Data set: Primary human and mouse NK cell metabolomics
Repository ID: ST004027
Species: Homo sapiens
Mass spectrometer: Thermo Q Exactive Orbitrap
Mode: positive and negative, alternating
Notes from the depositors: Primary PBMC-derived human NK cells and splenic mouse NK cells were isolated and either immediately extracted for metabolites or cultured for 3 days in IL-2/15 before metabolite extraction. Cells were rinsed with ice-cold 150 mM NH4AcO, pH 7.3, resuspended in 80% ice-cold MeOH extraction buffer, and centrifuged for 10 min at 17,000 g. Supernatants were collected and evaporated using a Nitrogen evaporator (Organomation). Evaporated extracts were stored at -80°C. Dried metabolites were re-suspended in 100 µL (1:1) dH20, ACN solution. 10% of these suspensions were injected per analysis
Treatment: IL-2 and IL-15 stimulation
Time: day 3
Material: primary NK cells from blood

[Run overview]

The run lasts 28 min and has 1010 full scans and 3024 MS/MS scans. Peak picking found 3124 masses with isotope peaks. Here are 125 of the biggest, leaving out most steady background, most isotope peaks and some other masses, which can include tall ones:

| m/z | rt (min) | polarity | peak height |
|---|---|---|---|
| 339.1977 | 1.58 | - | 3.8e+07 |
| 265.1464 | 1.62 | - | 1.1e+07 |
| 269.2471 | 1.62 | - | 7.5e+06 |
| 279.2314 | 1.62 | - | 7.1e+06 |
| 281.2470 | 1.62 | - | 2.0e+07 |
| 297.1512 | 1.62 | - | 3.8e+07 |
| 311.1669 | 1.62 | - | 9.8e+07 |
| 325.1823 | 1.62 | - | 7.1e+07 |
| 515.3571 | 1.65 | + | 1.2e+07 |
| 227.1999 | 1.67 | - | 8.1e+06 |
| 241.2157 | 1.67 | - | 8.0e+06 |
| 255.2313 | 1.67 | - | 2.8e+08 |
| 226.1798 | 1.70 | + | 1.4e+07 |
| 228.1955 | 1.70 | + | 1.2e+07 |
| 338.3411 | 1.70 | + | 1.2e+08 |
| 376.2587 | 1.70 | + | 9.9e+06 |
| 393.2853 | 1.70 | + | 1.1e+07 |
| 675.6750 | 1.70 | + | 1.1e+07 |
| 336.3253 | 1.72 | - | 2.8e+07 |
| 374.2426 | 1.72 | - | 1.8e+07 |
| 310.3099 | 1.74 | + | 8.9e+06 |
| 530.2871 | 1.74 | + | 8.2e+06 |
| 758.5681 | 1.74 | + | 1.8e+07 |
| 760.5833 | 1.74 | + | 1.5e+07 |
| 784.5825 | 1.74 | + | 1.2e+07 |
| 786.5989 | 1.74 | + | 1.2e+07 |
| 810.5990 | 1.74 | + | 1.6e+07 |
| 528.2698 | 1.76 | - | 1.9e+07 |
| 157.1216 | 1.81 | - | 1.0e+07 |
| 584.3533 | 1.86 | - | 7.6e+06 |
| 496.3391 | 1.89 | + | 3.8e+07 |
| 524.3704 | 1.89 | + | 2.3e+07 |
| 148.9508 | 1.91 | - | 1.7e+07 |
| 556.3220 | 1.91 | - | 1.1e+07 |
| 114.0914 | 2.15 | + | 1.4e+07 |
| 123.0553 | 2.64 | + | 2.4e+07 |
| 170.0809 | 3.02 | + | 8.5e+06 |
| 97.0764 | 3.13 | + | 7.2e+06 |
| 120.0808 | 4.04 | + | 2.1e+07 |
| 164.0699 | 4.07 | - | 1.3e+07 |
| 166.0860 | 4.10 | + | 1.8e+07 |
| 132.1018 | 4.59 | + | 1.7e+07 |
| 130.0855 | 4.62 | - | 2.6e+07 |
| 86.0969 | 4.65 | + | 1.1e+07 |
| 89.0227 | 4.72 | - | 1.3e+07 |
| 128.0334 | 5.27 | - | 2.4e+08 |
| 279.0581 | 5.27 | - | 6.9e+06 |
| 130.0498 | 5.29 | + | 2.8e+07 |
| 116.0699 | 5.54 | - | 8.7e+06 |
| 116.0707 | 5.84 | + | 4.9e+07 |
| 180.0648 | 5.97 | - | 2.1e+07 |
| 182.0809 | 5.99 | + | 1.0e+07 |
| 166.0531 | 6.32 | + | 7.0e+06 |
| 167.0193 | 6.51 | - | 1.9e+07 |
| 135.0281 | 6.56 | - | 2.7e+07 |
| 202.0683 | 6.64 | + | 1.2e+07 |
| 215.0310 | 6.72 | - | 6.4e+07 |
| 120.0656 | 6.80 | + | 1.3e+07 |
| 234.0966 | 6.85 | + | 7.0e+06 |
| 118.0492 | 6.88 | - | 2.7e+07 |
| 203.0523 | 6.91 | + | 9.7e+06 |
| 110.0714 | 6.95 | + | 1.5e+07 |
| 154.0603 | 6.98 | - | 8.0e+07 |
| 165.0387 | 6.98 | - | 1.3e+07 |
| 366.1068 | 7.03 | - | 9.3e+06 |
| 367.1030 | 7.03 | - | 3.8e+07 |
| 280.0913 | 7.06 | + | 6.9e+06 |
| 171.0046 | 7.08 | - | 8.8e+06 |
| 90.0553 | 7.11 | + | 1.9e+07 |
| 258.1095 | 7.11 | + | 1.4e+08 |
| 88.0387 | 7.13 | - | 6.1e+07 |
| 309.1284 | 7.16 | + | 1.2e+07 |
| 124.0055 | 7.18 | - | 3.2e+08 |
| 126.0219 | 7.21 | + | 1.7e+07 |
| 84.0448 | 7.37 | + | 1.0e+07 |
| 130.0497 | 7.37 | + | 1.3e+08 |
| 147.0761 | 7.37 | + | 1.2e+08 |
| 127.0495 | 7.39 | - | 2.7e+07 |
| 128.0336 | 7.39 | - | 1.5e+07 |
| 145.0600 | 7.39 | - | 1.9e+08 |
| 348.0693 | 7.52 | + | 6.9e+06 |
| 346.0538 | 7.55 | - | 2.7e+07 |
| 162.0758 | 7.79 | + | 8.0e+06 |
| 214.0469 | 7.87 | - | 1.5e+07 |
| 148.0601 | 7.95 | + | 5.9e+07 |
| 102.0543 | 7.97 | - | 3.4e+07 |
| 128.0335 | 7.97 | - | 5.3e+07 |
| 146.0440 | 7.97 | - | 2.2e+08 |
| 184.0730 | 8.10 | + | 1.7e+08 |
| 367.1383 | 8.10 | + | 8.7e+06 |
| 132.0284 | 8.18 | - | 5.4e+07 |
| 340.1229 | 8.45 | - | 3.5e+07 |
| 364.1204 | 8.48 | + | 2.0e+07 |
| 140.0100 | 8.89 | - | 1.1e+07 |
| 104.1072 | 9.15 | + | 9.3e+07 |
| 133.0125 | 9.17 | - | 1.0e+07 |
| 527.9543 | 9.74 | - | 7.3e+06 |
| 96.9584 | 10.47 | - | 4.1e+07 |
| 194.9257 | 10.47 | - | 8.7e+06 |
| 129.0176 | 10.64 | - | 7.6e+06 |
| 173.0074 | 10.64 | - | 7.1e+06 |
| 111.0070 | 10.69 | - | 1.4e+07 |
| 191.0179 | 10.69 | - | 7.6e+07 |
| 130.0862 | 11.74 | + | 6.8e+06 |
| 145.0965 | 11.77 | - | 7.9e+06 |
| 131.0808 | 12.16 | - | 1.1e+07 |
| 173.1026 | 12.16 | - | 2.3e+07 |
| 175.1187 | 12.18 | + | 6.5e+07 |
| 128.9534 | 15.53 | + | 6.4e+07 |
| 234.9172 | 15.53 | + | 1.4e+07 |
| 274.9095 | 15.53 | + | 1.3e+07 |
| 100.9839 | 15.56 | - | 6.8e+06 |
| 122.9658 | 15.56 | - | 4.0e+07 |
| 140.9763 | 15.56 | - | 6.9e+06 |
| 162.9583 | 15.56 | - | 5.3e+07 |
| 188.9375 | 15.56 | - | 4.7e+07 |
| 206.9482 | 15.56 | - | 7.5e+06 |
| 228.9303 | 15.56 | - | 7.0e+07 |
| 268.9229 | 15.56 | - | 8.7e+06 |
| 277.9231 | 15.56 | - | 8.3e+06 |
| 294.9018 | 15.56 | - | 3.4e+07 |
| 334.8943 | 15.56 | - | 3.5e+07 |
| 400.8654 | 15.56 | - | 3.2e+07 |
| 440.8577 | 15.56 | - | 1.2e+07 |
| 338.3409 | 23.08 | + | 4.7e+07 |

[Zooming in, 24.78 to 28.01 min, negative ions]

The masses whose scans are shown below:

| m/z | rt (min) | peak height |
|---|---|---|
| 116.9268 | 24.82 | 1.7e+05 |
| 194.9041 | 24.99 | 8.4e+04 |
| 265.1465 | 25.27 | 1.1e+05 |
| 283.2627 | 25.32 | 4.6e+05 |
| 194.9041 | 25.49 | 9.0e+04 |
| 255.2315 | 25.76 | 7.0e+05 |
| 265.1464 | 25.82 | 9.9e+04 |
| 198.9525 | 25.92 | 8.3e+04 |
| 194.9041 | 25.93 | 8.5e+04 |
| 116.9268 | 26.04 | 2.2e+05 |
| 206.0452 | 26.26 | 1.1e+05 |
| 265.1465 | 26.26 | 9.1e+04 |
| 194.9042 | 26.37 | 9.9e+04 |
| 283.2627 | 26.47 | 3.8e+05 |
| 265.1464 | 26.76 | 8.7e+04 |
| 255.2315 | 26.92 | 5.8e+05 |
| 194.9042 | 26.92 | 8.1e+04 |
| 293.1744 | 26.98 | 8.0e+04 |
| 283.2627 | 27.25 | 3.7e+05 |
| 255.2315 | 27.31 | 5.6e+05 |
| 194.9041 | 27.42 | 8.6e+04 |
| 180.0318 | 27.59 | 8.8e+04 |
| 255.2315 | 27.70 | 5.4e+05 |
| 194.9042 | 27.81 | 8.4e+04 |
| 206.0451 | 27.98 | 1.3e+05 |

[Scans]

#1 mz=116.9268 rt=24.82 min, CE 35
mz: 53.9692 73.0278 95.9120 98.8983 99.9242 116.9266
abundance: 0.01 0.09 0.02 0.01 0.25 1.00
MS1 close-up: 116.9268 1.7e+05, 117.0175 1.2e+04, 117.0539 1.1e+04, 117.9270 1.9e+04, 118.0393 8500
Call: Reads as inorganic or metal-containing ion.

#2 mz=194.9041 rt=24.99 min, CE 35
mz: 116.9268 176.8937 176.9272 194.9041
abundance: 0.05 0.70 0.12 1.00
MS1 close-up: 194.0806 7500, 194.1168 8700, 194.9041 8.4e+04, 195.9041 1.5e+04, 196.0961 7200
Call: Reads as inorganic or metal-containing ion.

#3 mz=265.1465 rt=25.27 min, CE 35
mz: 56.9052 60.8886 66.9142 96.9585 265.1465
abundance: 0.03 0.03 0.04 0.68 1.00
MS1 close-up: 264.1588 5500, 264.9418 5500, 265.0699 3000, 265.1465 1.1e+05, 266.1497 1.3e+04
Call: Tentative composition C12H25O4S-.

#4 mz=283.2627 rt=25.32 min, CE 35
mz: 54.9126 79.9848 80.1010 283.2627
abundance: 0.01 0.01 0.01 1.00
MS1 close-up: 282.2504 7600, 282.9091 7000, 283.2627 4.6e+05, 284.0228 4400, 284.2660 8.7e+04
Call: Tentative composition C18H35O2-.

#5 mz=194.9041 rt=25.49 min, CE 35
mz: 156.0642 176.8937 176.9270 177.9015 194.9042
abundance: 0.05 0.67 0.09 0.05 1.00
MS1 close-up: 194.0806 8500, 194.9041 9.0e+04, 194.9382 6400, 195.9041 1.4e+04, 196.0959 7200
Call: Reads as inorganic or metal-containing ion.

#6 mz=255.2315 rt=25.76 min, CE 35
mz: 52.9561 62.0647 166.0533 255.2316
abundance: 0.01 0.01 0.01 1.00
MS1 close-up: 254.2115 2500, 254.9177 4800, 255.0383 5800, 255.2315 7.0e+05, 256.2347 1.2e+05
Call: Tentative composition C16H31O2-.

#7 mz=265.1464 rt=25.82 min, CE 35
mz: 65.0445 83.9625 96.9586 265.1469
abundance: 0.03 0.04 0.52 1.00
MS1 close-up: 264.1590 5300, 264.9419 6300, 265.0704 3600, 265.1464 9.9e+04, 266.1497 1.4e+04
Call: Tentative composition C12H25O4S-.

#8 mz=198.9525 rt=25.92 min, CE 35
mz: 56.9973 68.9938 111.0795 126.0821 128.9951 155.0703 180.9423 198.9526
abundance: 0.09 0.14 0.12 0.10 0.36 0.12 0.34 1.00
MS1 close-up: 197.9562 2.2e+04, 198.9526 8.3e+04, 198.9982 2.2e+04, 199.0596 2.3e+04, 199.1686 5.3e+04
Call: Neutral losses: H2O to 180.9423. Small ions: 56.9973 C2HO2-. The spectrum may be mixed.

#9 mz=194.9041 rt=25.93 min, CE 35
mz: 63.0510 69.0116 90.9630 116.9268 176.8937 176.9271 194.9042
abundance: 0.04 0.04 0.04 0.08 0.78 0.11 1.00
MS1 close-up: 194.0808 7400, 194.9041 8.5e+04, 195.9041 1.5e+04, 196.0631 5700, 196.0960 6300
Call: Reads as inorganic or metal-containing ion.

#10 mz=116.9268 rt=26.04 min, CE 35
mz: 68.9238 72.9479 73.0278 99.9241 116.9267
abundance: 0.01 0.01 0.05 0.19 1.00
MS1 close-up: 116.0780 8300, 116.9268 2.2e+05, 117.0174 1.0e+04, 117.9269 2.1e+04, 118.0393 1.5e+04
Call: Reads as inorganic or metal-containing ion.

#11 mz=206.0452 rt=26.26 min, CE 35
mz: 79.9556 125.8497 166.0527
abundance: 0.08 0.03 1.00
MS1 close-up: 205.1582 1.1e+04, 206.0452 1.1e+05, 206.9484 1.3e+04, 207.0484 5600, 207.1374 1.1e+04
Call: Candidate ion formulas, none certain: C10H8NO4- 0.86. If right, neutral C10H9NO4, [M-H]-.

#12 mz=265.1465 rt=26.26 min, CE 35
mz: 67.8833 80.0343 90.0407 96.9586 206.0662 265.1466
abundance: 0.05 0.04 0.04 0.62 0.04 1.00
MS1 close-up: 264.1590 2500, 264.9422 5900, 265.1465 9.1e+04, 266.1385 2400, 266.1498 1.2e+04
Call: Tentative composition C12H25O4S-.

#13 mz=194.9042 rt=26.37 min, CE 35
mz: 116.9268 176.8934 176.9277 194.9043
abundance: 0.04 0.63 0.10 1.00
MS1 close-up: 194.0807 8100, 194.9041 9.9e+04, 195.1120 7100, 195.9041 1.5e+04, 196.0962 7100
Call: Reads as inorganic or metal-containing ion.

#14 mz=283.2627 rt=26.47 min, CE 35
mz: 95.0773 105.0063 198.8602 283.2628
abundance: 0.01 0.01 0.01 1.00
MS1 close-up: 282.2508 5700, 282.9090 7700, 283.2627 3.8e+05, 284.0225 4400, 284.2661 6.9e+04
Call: Tentative composition C18H35O2-.

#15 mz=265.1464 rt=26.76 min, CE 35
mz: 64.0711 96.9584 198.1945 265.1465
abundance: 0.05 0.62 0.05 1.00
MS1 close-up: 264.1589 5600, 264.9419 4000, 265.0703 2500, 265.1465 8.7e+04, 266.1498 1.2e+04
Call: Tentative composition C12H25O4S-.

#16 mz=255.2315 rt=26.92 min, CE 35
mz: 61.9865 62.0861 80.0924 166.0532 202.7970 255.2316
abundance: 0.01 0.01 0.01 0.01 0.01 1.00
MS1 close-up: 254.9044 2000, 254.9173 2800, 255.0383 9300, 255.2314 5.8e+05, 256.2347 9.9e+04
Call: Tentative composition C16H31O2-.

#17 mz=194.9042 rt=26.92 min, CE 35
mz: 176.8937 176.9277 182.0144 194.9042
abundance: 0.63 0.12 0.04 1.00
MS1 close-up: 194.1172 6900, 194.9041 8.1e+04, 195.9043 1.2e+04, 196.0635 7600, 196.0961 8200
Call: Reads as inorganic or metal-containing ion. This scan alone may not settle the call.

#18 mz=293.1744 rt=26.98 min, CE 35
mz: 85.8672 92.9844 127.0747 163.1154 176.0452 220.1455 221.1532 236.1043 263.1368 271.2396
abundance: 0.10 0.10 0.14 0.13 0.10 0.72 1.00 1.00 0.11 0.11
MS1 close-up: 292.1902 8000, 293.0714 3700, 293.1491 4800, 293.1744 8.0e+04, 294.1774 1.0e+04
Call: The ion is C17H25O4-. This scan alone may not settle the call.

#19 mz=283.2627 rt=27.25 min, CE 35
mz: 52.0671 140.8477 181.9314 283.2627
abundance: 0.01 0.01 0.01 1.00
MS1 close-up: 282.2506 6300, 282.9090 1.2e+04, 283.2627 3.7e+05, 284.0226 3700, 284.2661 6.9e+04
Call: Tentative composition C18H35O2-.

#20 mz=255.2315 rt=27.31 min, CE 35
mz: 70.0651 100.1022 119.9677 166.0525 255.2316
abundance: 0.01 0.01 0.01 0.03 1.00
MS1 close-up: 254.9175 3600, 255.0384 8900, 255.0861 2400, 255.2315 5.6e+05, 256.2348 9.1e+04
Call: Tentative composition C16H31O2-.

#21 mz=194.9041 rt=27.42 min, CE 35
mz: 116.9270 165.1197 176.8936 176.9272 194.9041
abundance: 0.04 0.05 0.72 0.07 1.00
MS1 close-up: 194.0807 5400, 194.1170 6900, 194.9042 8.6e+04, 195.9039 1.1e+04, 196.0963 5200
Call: Reads as inorganic or metal-containing ion.

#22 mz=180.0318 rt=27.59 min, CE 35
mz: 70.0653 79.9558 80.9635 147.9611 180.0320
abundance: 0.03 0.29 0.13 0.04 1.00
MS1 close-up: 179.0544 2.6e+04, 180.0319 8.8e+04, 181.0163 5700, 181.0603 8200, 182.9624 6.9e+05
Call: Reads as inorganic or metal-containing ion.

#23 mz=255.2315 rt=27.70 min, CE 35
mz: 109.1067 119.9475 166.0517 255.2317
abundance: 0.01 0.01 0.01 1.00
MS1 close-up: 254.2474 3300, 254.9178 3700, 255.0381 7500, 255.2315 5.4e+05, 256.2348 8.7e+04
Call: Tentative composition C16H31O2-.

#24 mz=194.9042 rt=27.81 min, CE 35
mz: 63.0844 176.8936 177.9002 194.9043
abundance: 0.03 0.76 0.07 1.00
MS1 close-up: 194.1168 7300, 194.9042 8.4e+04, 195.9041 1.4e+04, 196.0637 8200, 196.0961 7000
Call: Reads as inorganic or metal-containing ion. This scan alone may not settle the call.

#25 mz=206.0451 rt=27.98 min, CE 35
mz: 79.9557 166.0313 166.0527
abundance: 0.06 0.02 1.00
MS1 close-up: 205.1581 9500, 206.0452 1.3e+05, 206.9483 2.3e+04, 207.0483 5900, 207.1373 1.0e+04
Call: Candidate ion formulas, none certain: C10H8NO4- 0.90. If right, neutral C10H9NO4, [M-H]-.

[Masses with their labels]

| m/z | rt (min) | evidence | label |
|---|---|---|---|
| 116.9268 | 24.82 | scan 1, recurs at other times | probably an inorganic or metal-containing ion (perhaps background, or a peak's tail) |
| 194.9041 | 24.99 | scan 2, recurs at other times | probably an inorganic or metal-containing ion (perhaps background, or a peak's tail) |
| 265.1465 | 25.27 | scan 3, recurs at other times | tentatively C12H25O4S- (perhaps background, or a peak's tail) |
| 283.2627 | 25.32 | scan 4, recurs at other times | tentatively C18H35O2- (perhaps background, or a peak's tail) |
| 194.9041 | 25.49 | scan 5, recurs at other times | probably an inorganic or metal-containing ion (perhaps background, or a peak's tail) |
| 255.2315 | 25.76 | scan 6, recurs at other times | tentatively C16H31O2- (perhaps background, or a peak's tail) |
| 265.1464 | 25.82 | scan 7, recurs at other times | tentatively C12H25O4S- (perhaps background, or a peak's tail) |
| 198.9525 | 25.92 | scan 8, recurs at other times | unknown (perhaps background, or a peak's tail) |
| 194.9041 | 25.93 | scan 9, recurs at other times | probably an inorganic or metal-containing ion (perhaps background, or a peak's tail) |
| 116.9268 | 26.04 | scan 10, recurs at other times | probably an inorganic or metal-containing ion (perhaps background, or a peak's tail) |
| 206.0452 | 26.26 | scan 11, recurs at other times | unknown (perhaps background, or a peak's tail) |
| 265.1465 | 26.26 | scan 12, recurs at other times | tentatively C12H25O4S- (perhaps background, or a peak's tail) |
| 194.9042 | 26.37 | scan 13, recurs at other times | probably an inorganic or metal-containing ion (perhaps background, or a peak's tail) |
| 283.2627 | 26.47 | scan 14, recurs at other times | tentatively C18H35O2- (perhaps background, or a peak's tail) |
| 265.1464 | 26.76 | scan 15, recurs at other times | tentatively C12H25O4S- (perhaps background, or a peak's tail) |
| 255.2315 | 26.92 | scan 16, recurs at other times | tentatively C16H31O2- (perhaps background, or a peak's tail) |
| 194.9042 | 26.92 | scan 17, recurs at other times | probably an inorganic or metal-containing ion (perhaps background, or a peak's tail) |
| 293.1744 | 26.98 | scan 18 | probably C17H25O4- |
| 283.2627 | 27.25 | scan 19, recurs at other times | tentatively C18H35O2- (perhaps background, or a peak's tail) |
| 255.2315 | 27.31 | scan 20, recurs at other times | tentatively C16H31O2- (perhaps background, or a peak's tail) |
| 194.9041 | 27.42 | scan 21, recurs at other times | probably an inorganic or metal-containing ion (perhaps background, or a peak's tail) |
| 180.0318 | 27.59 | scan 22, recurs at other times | probably an inorganic or metal-containing ion (perhaps background, or a peak's tail) |
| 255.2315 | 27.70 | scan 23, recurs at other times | tentatively C16H31O2- (perhaps background, or a peak's tail) |
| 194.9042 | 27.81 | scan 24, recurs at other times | probably an inorganic or metal-containing ion (perhaps background, or a peak's tail) |
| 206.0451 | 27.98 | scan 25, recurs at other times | unknown (perhaps background, or a peak's tail) |